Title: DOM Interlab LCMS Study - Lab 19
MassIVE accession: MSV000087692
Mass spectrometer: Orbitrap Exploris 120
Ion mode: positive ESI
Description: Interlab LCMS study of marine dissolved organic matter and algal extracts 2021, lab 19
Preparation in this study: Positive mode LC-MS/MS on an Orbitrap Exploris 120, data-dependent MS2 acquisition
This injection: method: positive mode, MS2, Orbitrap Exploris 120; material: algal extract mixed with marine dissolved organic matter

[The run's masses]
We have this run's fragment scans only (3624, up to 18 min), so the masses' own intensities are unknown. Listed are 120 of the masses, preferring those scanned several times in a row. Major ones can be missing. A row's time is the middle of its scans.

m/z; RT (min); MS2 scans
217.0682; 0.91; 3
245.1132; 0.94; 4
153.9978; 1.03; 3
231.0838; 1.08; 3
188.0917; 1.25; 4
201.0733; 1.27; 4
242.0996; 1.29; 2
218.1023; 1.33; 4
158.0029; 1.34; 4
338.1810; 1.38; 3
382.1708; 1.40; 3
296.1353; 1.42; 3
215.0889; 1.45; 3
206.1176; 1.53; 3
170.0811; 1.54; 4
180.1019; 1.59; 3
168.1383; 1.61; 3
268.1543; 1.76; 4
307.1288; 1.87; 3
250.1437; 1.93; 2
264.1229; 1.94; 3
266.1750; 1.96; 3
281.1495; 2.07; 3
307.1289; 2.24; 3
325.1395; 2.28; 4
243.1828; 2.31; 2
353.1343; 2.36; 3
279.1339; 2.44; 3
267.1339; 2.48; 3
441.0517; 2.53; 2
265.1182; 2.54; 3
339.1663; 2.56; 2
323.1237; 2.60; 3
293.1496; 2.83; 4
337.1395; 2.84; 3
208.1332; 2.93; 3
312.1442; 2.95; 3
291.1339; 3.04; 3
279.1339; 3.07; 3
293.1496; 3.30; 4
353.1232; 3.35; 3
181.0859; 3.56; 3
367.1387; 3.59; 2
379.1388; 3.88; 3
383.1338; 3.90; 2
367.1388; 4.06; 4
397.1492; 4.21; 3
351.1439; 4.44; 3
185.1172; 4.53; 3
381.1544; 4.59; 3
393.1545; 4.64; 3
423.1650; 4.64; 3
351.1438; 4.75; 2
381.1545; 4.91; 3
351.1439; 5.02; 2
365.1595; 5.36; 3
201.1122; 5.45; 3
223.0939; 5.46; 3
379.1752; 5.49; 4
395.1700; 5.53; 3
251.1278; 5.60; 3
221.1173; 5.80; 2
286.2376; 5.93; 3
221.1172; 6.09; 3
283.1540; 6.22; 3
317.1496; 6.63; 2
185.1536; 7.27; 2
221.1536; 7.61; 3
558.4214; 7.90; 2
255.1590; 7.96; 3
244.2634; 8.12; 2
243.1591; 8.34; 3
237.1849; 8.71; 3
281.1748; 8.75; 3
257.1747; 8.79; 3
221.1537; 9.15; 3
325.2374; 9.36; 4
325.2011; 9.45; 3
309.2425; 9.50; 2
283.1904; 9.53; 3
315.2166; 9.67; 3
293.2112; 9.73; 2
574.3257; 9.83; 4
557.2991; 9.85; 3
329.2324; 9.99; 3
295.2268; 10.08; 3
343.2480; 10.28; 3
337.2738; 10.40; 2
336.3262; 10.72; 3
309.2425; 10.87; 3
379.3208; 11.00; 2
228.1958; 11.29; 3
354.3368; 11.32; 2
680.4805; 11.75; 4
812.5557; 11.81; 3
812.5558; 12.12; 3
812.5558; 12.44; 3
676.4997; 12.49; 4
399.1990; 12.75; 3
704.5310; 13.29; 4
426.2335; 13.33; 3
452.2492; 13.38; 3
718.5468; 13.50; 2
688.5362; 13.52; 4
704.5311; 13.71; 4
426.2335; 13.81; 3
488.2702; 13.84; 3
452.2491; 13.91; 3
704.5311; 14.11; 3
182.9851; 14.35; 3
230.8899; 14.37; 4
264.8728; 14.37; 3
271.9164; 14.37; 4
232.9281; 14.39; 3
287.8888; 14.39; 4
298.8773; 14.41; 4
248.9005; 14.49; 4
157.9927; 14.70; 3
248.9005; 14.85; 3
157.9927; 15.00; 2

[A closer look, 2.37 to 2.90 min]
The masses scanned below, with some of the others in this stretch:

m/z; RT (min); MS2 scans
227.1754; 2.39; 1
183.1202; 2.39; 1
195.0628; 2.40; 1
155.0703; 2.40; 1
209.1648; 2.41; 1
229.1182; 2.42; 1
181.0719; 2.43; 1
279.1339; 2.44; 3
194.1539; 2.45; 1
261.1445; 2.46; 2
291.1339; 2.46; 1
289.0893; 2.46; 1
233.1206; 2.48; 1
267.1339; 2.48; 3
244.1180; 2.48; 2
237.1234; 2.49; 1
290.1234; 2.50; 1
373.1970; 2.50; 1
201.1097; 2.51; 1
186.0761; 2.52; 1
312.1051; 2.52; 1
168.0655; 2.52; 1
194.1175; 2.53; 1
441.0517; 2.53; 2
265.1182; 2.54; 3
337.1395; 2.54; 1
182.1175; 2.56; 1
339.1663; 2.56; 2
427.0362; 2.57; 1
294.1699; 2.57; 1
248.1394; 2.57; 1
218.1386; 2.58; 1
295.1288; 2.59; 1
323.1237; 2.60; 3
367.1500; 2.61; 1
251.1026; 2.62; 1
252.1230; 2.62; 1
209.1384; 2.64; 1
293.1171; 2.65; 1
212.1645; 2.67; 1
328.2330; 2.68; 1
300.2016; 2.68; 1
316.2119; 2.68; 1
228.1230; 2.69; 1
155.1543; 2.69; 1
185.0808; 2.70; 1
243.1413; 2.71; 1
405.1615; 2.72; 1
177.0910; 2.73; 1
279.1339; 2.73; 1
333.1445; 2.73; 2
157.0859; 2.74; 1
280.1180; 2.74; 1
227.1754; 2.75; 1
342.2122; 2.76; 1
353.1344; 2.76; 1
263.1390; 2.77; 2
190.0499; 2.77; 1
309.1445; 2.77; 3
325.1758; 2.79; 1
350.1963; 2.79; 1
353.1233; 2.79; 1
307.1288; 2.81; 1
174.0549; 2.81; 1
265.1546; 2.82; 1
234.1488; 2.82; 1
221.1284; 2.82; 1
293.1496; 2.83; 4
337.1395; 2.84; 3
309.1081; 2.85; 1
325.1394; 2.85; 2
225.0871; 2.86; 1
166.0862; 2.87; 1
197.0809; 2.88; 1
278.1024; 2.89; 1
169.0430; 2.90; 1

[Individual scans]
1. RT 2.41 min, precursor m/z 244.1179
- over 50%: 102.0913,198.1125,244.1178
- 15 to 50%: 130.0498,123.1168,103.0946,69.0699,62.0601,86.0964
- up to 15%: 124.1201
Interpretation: Ion formula C11H18NO5+; adduct and structure open. Class: Carboxylic acids and derivatives.
Peak formulas, by exact mass:
- 244.1178: C11H18NO5+ (precursor)
- 198.1125: C10H16NO3+
- 130.0498: C5H8NO3+
- 102.0913: C5H12NO+
- 86.0964: C5H12N+
- 69.0699: C5H9+
- 62.0601: C2H8NO+

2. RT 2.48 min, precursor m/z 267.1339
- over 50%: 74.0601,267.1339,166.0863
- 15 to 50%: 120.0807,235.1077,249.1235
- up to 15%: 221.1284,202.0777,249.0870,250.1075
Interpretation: Tentative: H-Thr-Phe-OH (C13H18N2O4, [M+H]+), c1(CC(NC(=O)C(N)C(C)O)C(=O)O)ccccc1, or a close isomer. Belongs to Carboxylic acids and derivatives.
Peak formulas, by exact mass:
- 267.1339: C13H19N2O4+ (precursor)
- 249.1235: C13H17N2O3+
- 221.1284: C12H17N2O2+
- 166.0863: C9H12NO2+
- 120.0807: C8H10N+
- 74.0601: C3H8NO+

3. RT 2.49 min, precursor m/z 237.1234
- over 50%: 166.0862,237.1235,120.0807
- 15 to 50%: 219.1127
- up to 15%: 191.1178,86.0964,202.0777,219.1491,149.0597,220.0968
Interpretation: Tentatively Ala-phe, CC(N)C(=O)NC(Cc1ccccc1)C(=O)O or a related isomer (C12H16N2O3, [M+H]+).
Peak formulas, by exact mass:
- 237.1235: C12H17N2O3+ (precursor)
- 220.0968: C12H14NO3+
- 219.1127: C12H15N2O2+
- 191.1178: C11H15N2O+
- 166.0862: C9H12NO2+
- 149.0597: C9H9O2+
- 120.0807: C8H10N+
- 86.0964: C5H12N+

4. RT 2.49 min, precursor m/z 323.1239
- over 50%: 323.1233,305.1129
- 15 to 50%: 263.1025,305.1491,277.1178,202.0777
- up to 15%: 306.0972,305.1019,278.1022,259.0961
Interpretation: Ion formula C15H19N2O6+; adduct and structure open.
Peak formulas, by exact mass:
- 323.1233: C15H19N2O6+ (precursor)
- 306.0972: C15H16NO6+
- 305.1129: C15H17N2O5+
- 278.1022: C14H16NO5+
- 277.1178: C14H17N2O4+
- 263.1025: C13H15N2O4+

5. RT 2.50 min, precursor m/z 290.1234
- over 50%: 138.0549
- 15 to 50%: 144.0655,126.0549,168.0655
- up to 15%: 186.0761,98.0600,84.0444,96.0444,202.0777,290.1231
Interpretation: Ion formula C12H20NO7+; adduct and structure open. Class: Organooxygen compounds.
Peak formulas, by exact mass:
- 290.1231: C12H20NO7+ (precursor)
- 186.0761: C8H12NO4+
- 168.0655: C8H10NO3+
- 144.0655: C6H10NO3+
- 138.0549: C7H8NO2+
- 126.0549: C6H8NO2+
- 98.0600: C5H8NO+
- 96.0444: C5H6NO+
- 84.0444: C4H6NO+

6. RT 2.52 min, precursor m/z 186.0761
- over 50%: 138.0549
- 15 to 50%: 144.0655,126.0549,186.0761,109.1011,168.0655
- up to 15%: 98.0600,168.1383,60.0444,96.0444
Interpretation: Ion formula C8H12NO4+; adduct and structure open. Class: Organooxygen compounds.
Peak formulas, by exact mass:
- 186.0761: C8H12NO4+ (precursor)
- 168.0655: C8H10NO3+
- 144.0655: C6H10NO3+
- 138.0549: C7H8NO2+
- 126.0549: C6H8NO2+
- 98.0600: C5H8NO+
- 96.0444: C5H6NO+
- 60.0444: C2H6NO+

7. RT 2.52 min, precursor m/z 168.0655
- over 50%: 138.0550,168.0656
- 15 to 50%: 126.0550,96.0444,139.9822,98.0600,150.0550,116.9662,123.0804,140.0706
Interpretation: Ion formula C8H10NO3+; adduct and structure open.
Peak formulas, by exact mass:
- 168.0656: C8H10NO3+ (precursor)
- 150.0550: C8H8NO2+
- 140.0706: C7H10NO2+
- 138.0550: C7H8NO2+
- 126.0550: C6H8NO2+
- 98.0600: C5H8NO+
- 96.0444: C5H6NO+

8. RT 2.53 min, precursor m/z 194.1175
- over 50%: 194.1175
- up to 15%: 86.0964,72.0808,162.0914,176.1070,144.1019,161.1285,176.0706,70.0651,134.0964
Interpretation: Ion formula C11H16NO2+; adduct and structure open.
Peak formulas, by exact mass:
- 194.1175: C11H16NO2+ (precursor)
- 176.1070: C11H14NO+
- 162.0914: C10H12NO+
- 144.1019: C7H14NO2+
- 134.0964: C9H12N+
- 86.0964: C5H12N+
- 72.0808: C4H10N+
- 70.0651: C4H8N+

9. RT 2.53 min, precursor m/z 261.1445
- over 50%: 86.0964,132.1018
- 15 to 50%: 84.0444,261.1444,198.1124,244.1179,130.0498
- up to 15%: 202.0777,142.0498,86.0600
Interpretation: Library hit: gamma-Glutamylleucine; C11H20N2O5; [M+H]+; C(O)(CCC(N)C(=O)O)=NC(CC(C)C)C(=O)O. Isomers are not excluded. Class: Organic acids and derivatives / Carboxylic acids and derivatives.
Peak formulas, by exact mass:
- 261.1444: C11H21N2O5+ (precursor)
- 244.1179: C11H18NO5+
- 198.1124: C10H16NO3+
- 142.0498: C6H8NO3+
- 132.1018: C6H14NO2+
- 130.0498: C5H8NO3+
- 86.0964: C5H12N+
- 86.0600: C4H8NO+
- 84.0444: C4H6NO+

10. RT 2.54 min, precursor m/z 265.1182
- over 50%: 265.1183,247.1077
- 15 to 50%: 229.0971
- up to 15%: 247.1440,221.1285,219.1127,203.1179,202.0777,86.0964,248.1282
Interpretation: Ion C13H17N2O4+, likely [M+H]+ of C13H16N2O4; structure open.
Peak formulas, by exact mass:
- 265.1183: C13H17N2O4+ (precursor)
- 247.1077: C13H15N2O3+
- 229.0971: C13H13N2O2+
- 221.1285: C12H17N2O2+
- 219.1127: C12H15N2O2+
- 203.1179: C12H15N2O+
- 86.0964: C5H12N+

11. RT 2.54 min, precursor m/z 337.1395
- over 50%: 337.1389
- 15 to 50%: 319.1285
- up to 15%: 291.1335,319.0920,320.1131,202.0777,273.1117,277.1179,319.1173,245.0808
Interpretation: Ion formula C16H21N2O6+; adduct and structure open.
Chance of each structure for C16H20N2O6 [M+H]+:
- Pyriferine C, COc1ccc(C)c(C(=O)C2(C)N=C(O)CCC(N)C(=O)O2)c1O (15%)
- other (85%)
Peak formulas, by exact mass:
- 337.1389: C16H21N2O6+ (precursor)
- 320.1131: C16H18NO6+
- 319.1285: C16H19N2O5+
- 291.1335: C15H19N2O4+
- 277.1179: C14H17N2O4+
- 245.0808: C14H13O4+

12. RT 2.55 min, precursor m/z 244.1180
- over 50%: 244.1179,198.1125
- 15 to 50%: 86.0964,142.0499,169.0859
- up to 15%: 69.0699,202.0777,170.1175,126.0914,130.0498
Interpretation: Comes out with scan 9, and the two masses fit one molecule, C11H20N2O5, as [M+H]+ there and [M+H-NH3]+ here. So this ion is probably C11H18NO5+.
Peak formulas, by exact mass:
- 244.1179: C11H18NO5+ (precursor)
- 198.1125: C10H16NO3+
- 170.1175: C9H16NO2+
- 169.0859: C9H13O3+
- 142.0499: C6H8NO3+
- 130.0498: C5H8NO3+
- 126.0914: C7H12NO+
- 86.0964: C5H12N+
- 69.0699: C5H9+

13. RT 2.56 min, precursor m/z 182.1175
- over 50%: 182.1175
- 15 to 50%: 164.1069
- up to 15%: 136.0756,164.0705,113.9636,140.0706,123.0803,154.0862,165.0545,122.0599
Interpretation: Ion C10H16NO2+, likely [M+H]+ of C10H15NO2; structure open.
Peak formulas, by exact mass:
- 182.1175: C10H16NO2+ (precursor)
- 164.1069: C10H14NO+
- 154.0862: C8H12NO2+
- 140.0706: C7H10NO2+
- 136.0756: C8H10NO+
- 122.0599: C7H8NO+

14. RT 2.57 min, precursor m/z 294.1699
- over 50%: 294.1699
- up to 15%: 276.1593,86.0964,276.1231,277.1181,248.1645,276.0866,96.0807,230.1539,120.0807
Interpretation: Ion formula C16H24NO4+; adduct and structure open.
Peak formulas, by exact mass:
- 294.1699: C16H24NO4+ (precursor)
- 276.1593: C16H22NO3+
- 248.1645: C15H22NO2+
- 230.1539: C15H20NO+
- 120.0807: C8H10N+
- 96.0807: C6H10N+
- 86.0964: C5H12N+

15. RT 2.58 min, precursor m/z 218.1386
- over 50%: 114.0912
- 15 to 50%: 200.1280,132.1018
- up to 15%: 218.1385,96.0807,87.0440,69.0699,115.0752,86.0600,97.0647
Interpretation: Ion formula C10H20NO4+; adduct and structure open.
Peak formulas, by exact mass:
- 218.1385: C10H20NO4+ (precursor)
- 200.1280: C10H18NO3+
- 132.1018: C6H14NO2+
- 114.0912: C6H12NO+
- 96.0807: C6H10N+
- 87.0440: C4H7O2+

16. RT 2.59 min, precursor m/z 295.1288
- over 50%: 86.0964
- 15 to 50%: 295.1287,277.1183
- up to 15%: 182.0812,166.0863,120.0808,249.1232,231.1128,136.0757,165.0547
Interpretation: Ion C14H19N2O5+, likely [M+H]+ of C14H18N2O5; structure open.
Peak formulas, by exact mass:
- 295.1287: C14H19N2O5+ (precursor)
- 277.1183: C14H17N2O4+
- 249.1232: C13H17N2O3+
- 231.1128: C13H15N2O2+
- 182.0812: C9H12NO3+
- 166.0863: C9H12NO2+
- 165.0547: C9H9O3+
- 136.0757: C8H10NO+
- 120.0808: C8H10N+
- 86.0964: C5H12N+

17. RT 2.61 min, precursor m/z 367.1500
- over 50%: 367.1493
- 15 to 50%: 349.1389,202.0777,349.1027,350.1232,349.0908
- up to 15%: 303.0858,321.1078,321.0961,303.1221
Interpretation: Tentative composition C17H23N2O7+.
Peak formulas, by exact mass:
- 367.1493: C17H23N2O7+ (precursor)
- 350.1232: C17H20NO7+
- 349.1389: C17H21N2O6+
- 321.1078: C15H17N2O6+
- 321.0961: C16H17O7+
- 303.0858: C16H15O6+

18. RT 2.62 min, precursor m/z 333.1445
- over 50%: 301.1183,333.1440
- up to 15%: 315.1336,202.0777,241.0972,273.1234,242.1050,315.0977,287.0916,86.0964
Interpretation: Ion C17H21N2O5+, likely [M+H]+ of C17H20N2O5; structure open.
Peak formulas, by exact mass:
- 333.1440: C17H21N2O5+ (precursor)
- 315.1336: C17H19N2O4+
- 301.1183: C16H17N2O4+
- 273.1234: C15H17N2O3+
- 241.0972: C14H13N2O2+

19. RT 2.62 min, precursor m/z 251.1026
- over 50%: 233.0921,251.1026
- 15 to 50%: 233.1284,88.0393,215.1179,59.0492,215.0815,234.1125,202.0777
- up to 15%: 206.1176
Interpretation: Ion formula C12H15N2O4+; adduct and structure open.
Peak formulas, by exact mass:
- 251.1026: C12H15N2O4+ (precursor)
- 233.0921: C12H13N2O3+
- 215.0815: C12H11N2O2+
- 88.0393: C3H6NO2+
- 59.0492: C3H7O+

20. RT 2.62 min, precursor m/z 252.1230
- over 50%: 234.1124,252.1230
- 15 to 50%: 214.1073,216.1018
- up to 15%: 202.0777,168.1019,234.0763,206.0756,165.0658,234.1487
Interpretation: Ion C13H18NO4+, likely [M+H]+ of C13H17NO4; structure open.
Peak formulas, by exact mass:
- 252.1230: C13H18NO4+ (precursor)
- 234.1124: C13H16NO3+
- 216.1018: C13H14NO2+
- 214.1073: C10H16NO4+
- 168.1019: C9H14NO2+

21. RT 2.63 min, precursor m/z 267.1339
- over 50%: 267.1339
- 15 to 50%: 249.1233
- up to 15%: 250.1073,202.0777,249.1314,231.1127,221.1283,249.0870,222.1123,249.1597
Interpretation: Ion formula C13H19N2O4+; adduct and structure open.
Chance of each structure for C13H18N2O4 [M+H]+:
- jenamidine B, CC(=CC(C)O)C1=CC(=O)N2CCCC(=O)C2(O)N1 (8%)
- 2-(4-aminobutanoylamino)-3-(4-hydroxyphenyl)propanoic acid, NCCCC(=O)NC(Cc1ccc(O)cc1)C(=O)O (6%)
- other (86%)
Peak formulas, by exact mass:
- 267.1339: C13H19N2O4+ (precursor)
- 250.1073: C13H16NO4+
- 249.1233: C13H17N2O3+
- 231.1127: C13H15N2O2+
- 222.1123: C12H16NO3+
- 221.1283: C12H17N2O2+

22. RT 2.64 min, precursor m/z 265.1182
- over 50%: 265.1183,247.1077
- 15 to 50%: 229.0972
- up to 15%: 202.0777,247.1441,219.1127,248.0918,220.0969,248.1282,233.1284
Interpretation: Ion formula C13H17N2O4+; adduct and structure open.
Peak formulas, by exact mass:
- 265.1183: C13H17N2O4+ (precursor)
- 248.0918: C13H14NO4+
- 247.1077: C13H15N2O3+
- 229.0972: C13H13N2O2+
- 220.0969: C12H14NO3+
- 219.1127: C12H15N2O2+

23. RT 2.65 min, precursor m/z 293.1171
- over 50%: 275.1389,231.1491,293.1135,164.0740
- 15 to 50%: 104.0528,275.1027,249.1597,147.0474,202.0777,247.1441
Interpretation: Likely calcium adduct ion: CaC13H21N2O3+.

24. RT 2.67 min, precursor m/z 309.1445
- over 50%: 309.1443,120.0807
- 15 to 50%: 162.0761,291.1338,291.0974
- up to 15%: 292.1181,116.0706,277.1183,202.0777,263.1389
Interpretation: Ion C15H21N2O5+, likely [M+H]+ of C15H20N2O5; structure open. Class: Carboxylic acids and derivatives.
Peak formulas, by exact mass:
- 309.1443: C15H21N2O5+ (precursor)
- 292.1181: C15H18NO5+
- 291.1338: C15H19N2O4+
- 277.1183: C14H17N2O4+
- 263.1389: C14H19N2O3+
- 162.0761: C6H12NO4+
- 120.0807: C8H10N+
- 116.0706: C5H10NO2+

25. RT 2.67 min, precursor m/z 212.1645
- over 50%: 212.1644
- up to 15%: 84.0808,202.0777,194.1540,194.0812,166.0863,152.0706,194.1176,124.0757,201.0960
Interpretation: Ion formula C12H22NO2+; adduct and structure open.
Peak formulas, by exact mass:
- 212.1644: C12H22NO2+ (precursor)
- 194.1540: C12H20NO+
- 124.0757: C7H10NO+
- 84.0808: C5H10N+

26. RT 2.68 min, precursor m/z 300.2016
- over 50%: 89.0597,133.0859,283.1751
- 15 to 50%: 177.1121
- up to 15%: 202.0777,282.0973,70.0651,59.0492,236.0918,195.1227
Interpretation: [M+NH4]+ of C12H26O7: Hexaethylene glycol, OCCOCCOCCOCCOCCOCCO. Class: Organooxygen compounds.
Chance of each structure for C12H26O7 [M+NH4]+:
- Hexaethylene glycol, OCCOCCOCCOCCOCCOCCO (93%)
- other (7%)
Peak formulas, by exact mass:
- 283.1751: C12H27O7+
- 195.1227: C8H19O5+
- 133.0859: C6H13O3+
- 89.0597: C4H9O2+
- 59.0492: C3H7O+

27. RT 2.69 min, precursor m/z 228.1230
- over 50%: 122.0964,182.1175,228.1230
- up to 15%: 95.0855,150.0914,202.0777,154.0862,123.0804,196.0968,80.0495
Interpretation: Ion C11H18NO4+, likely [M+H]+ of C11H17NO4; structure open. Class: Carboxylic acids and derivatives.
Chance of each structure for C11H17NO4 [M+H]+:
- C=C(C)C1CNC(C(=O)O)C1CC(=O)OC (in silico) (15%)
- other (85%)
Peak formulas, by exact mass:
- 228.1230: C11H18NO4+ (precursor)
- 196.0968: C10H14NO3+
- 182.1175: C10H16NO2+
- 154.0862: C8H12NO2+
- 150.0914: C9H12NO+
- 122.0964: C8H12N+
- 95.0855: C7H11+
- 80.0495: C5H6N+

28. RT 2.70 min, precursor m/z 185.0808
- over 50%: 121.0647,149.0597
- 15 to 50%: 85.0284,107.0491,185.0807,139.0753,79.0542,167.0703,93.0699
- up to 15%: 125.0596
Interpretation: Ion formula C9H13O4+; adduct and structure open.
Peak formulas, by exact mass:
- 185.0807: C9H13O4+ (precursor)
- 167.0703: C9H11O3+
- 149.0597: C9H9O2+
- 139.0753: C8H11O2+
- 125.0596: C7H9O2+
- 121.0647: C8H9O+
- 107.0491: C7H7O+
- 93.0699: C7H9+
- 85.0284: C4H5O2+
- 79.0542: C6H7+

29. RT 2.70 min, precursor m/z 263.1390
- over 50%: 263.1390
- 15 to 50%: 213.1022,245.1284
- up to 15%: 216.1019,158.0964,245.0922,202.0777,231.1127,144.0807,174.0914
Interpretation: Ion formula C14H19N2O3+; adduct and structure open.
Peak formulas, by exact mass:
- 263.1390: C14H19N2O3+ (precursor)
- 245.1284: C14H17N2O2+
- 231.1127: C13H15N2O2+
- 216.1019: C13H14NO2+
- 213.1022: C13H13N2O+
- 174.0914: C11H12NO+
- 158.0964: C11H12N+
- 144.0807: C10H10N+

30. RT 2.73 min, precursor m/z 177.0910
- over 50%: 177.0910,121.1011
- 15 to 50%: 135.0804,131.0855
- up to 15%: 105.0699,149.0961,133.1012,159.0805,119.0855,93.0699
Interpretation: Ion formula C11H13O2+; adduct and structure open.
Peak formulas, by exact mass:
- 177.0910: C11H13O2+ (precursor)
- 159.0805: C11H11O+
- 149.0961: C10H13O+
- 135.0804: C9H11O+
- 133.1012: C10H13+
- 131.0855: C10H11+
- 119.0855: C9H11+
- 105.0699: C8H9+
- 93.0699: C7H9+

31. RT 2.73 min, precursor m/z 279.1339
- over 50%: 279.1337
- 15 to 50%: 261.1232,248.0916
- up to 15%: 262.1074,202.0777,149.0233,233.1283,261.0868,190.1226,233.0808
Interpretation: Tentative composition C14H19N2O4+.
Peak formulas, by exact mass:
- 279.1337: C14H19N2O4+ (precursor)
- 262.1074: C14H16NO4+
- 261.1232: C14H17N2O3+
- 248.0916: C13H14NO4+
- 233.1283: C13H17N2O2+
- 233.0808: C13H13O4+
- 190.1226: C12H16NO+
- 149.0233: C8H5O3+

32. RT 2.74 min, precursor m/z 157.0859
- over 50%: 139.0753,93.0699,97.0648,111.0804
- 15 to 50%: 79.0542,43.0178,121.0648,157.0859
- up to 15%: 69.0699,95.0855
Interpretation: Ion formula C8H13O3+; adduct and structure open.
Peak formulas, by exact mass:
- 157.0859: C8H13O3+ (precursor)
- 139.0753: C8H11O2+
- 121.0648: C8H9O+
- 111.0804: C7H11O+
- 97.0648: C6H9O+
- 95.0855: C7H11+
- 93.0699: C7H9+
- 79.0542: C6H7+
- 69.0699: C5H9+
- 43.0178: C2H3O+

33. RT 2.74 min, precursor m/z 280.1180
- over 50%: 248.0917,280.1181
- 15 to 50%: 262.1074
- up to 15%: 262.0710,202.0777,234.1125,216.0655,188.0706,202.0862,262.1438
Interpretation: Ion formula C14H18NO5+; adduct and structure open.
Peak formulas, by exact mass:
- 280.1181: C14H18NO5+ (precursor)
- 262.1074: C14H16NO4+
- 248.0917: C13H14NO4+
- 234.1125: C13H16NO3+
- 216.0655: C12H10NO3+
- 188.0706: C11H10NO2+

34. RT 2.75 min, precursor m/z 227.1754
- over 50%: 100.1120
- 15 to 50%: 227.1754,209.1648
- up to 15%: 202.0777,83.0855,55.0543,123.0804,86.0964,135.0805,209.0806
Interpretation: Ion formula C12H23N2O2+; adduct and structure open.
Peak formulas, by exact mass:
- 227.1754: C12H23N2O2+ (precursor)
- 209.1648: C12H21N2O+
- 100.1120: C6H14N+
- 83.0855: C6H11+

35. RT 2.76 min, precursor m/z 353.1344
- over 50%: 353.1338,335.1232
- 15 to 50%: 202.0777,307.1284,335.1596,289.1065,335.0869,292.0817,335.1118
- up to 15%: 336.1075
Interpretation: Ion formula C16H21N2O7+; adduct and structure open.
Peak formulas, by exact mass:
- 353.1338: C16H21N2O7+ (precursor)
- 336.1075: C16H18NO7+
- 335.1232: C16H19N2O6+
- 307.1284: C15H19N2O5+
- 292.0817: C14H14NO6+

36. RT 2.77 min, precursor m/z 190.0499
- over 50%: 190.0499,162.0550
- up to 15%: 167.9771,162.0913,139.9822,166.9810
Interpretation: Ion C10H8NO3+, likely [M+H]+ of C10H7NO3; structure open.
Chance of each structure for C10H7NO3 [M+H]+:
- Kynurenic acid, O=C(O)c1cc(=O)c2ccccc2[nH]1 (43%)
- (8-hydroxyquinolin-2-yl) formate, O=COc1ccc2cccc(O)c2n1 (6%)
- other (51%)
Peak formulas, by exact mass:
- 190.0499: C10H8NO3+ (precursor)
- 162.0550: C9H8NO2+

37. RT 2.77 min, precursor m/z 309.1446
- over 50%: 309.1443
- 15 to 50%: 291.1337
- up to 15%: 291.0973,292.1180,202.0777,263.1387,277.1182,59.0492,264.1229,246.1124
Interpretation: Ion formula C15H21N2O5+; adduct and structure open.
Peak formulas, by exact mass:
- 309.1443: C15H21N2O5+ (precursor)
- 292.1180: C15H18NO5+
- 291.1337: C15H19N2O4+
- 277.1182: C14H17N2O4+
- 264.1229: C14H18NO4+
- 263.1387: C14H19N2O3+
- 246.1124: C14H16NO3+
- 59.0492: C3H7O+

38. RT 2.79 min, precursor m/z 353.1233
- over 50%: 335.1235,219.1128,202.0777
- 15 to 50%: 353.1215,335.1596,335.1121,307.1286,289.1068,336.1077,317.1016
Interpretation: Tentative composition C17H21O8+.
Peak formulas, by exact mass:
- 353.1215: C17H21O8+ (precursor)
- 335.1121: C17H19O7+
- 317.1016: C17H17O6+
- 289.1068: C16H17O5+

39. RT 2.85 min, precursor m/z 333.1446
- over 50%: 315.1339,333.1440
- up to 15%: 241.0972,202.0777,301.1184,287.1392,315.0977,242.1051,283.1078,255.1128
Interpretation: Ion formula C17H21N2O5+; adduct and structure open.
Peak formulas, by exact mass:
- 333.1440: C17H21N2O5+ (precursor)
- 315.1339: C17H19N2O4+
- 301.1184: C16H17N2O4+
- 287.1392: C16H19N2O3+
- 241.0972: C14H13N2O2+

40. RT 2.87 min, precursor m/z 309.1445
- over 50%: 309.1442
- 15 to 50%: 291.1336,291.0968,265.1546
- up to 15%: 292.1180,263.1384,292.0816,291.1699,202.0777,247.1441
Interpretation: Ion formula C15H21N2O5+; adduct and structure open.
Peak formulas, by exact mass:
- 309.1442: C15H21N2O5+ (precursor)
- 292.1180: C15H18NO5+
- 291.1336: C15H19N2O4+
- 265.1546: C14H21N2O3+
- 263.1384: C14H19N2O3+
- 247.1441: C14H19N2O2+

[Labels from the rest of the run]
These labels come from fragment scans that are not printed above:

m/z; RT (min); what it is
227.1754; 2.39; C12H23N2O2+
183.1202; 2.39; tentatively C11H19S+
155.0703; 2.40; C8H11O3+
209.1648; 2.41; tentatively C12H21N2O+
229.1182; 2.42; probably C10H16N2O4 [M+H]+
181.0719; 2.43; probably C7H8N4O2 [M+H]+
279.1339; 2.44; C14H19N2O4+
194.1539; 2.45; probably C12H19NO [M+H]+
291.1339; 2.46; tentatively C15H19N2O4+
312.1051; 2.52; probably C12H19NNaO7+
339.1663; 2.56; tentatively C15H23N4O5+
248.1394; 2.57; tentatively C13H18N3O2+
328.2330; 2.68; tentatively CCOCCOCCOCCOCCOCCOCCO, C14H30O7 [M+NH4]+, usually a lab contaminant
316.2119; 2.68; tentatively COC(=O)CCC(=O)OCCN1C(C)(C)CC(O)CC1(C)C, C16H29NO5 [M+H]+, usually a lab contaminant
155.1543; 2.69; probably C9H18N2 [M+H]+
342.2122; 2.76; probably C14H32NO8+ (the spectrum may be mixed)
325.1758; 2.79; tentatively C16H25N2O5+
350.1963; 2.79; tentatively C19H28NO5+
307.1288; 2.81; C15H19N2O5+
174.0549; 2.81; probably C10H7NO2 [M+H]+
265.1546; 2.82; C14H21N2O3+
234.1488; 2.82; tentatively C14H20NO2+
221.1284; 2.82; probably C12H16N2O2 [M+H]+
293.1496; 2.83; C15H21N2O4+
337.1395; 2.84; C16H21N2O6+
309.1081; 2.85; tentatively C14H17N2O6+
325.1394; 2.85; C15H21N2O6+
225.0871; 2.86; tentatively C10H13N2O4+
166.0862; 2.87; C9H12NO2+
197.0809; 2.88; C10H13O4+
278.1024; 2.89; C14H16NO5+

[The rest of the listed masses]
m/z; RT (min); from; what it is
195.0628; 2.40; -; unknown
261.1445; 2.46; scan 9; putatively gamma-Glutamylleucine or an isomer, C11H20N2O5 [M+H]+
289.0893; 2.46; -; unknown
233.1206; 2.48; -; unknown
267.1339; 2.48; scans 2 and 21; tentatively H-Thr-Phe-OH or an isomer, C13H18N2O4 [M+H]+
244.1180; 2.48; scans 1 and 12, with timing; probably [M+H-NH3]+ of the molecule that gives 261.1445 (putatively gamma-Glutamylleucine or an isomer)
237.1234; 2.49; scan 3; tentatively Ala-phe or an isomer, C12H16N2O3 [M+H]+
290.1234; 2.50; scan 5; C12H20NO7+
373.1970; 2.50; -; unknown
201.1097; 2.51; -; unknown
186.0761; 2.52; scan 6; C8H12NO4+
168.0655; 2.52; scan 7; C8H10NO3+
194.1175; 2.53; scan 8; C11H16NO2+
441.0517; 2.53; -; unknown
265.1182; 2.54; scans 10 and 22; probably C13H16N2O4 [M+H]+
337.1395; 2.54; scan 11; C16H21N2O6+
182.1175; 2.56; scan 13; probably C10H15NO2 [M+H]+
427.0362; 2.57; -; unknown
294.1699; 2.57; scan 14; C16H24NO4+
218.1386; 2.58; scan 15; C10H20NO4+
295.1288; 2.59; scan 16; probably C14H18N2O5 [M+H]+
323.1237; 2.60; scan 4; C15H19N2O6+
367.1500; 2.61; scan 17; tentatively C17H23N2O7+
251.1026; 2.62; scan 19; C12H15N2O4+
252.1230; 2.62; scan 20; probably C13H17NO4 [M+H]+
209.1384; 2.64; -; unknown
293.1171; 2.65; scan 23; probably a calcium adduct ion
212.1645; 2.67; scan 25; C12H22NO2+
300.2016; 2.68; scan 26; Hexaethylene glycol, C12H26O7 [M+NH4]+, usually a lab contaminant
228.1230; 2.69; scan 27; probably C11H17NO4 [M+H]+
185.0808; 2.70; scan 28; C9H13O4+
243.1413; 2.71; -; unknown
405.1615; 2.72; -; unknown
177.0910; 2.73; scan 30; C11H13O2+
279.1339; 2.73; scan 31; tentatively C14H19N2O4+
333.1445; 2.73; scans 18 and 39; probably C17H20N2O5 [M+H]+
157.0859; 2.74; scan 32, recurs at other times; C8H13O3+ (perhaps background, or a peak's tail)
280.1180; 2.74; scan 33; C14H18NO5+
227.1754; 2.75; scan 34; C12H23N2O2+
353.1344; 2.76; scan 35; C16H21N2O7+
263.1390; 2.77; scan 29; C14H19N2O3+
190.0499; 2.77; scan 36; probably C10H7NO3 [M+H]+
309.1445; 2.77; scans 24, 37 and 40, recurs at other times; probably C15H20N2O5 [M+H]+ (perhaps background, or a peak's tail)
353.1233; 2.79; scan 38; tentatively C17H21O8+
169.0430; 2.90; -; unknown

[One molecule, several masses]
- At 2.46 min, 2 masses probably come from one molecule, putatively gamma-Glutamylleucine or an isomer (C11H20N2O5): 261.1445 [M+H]+ and 244.1180 [M+H-NH3]+.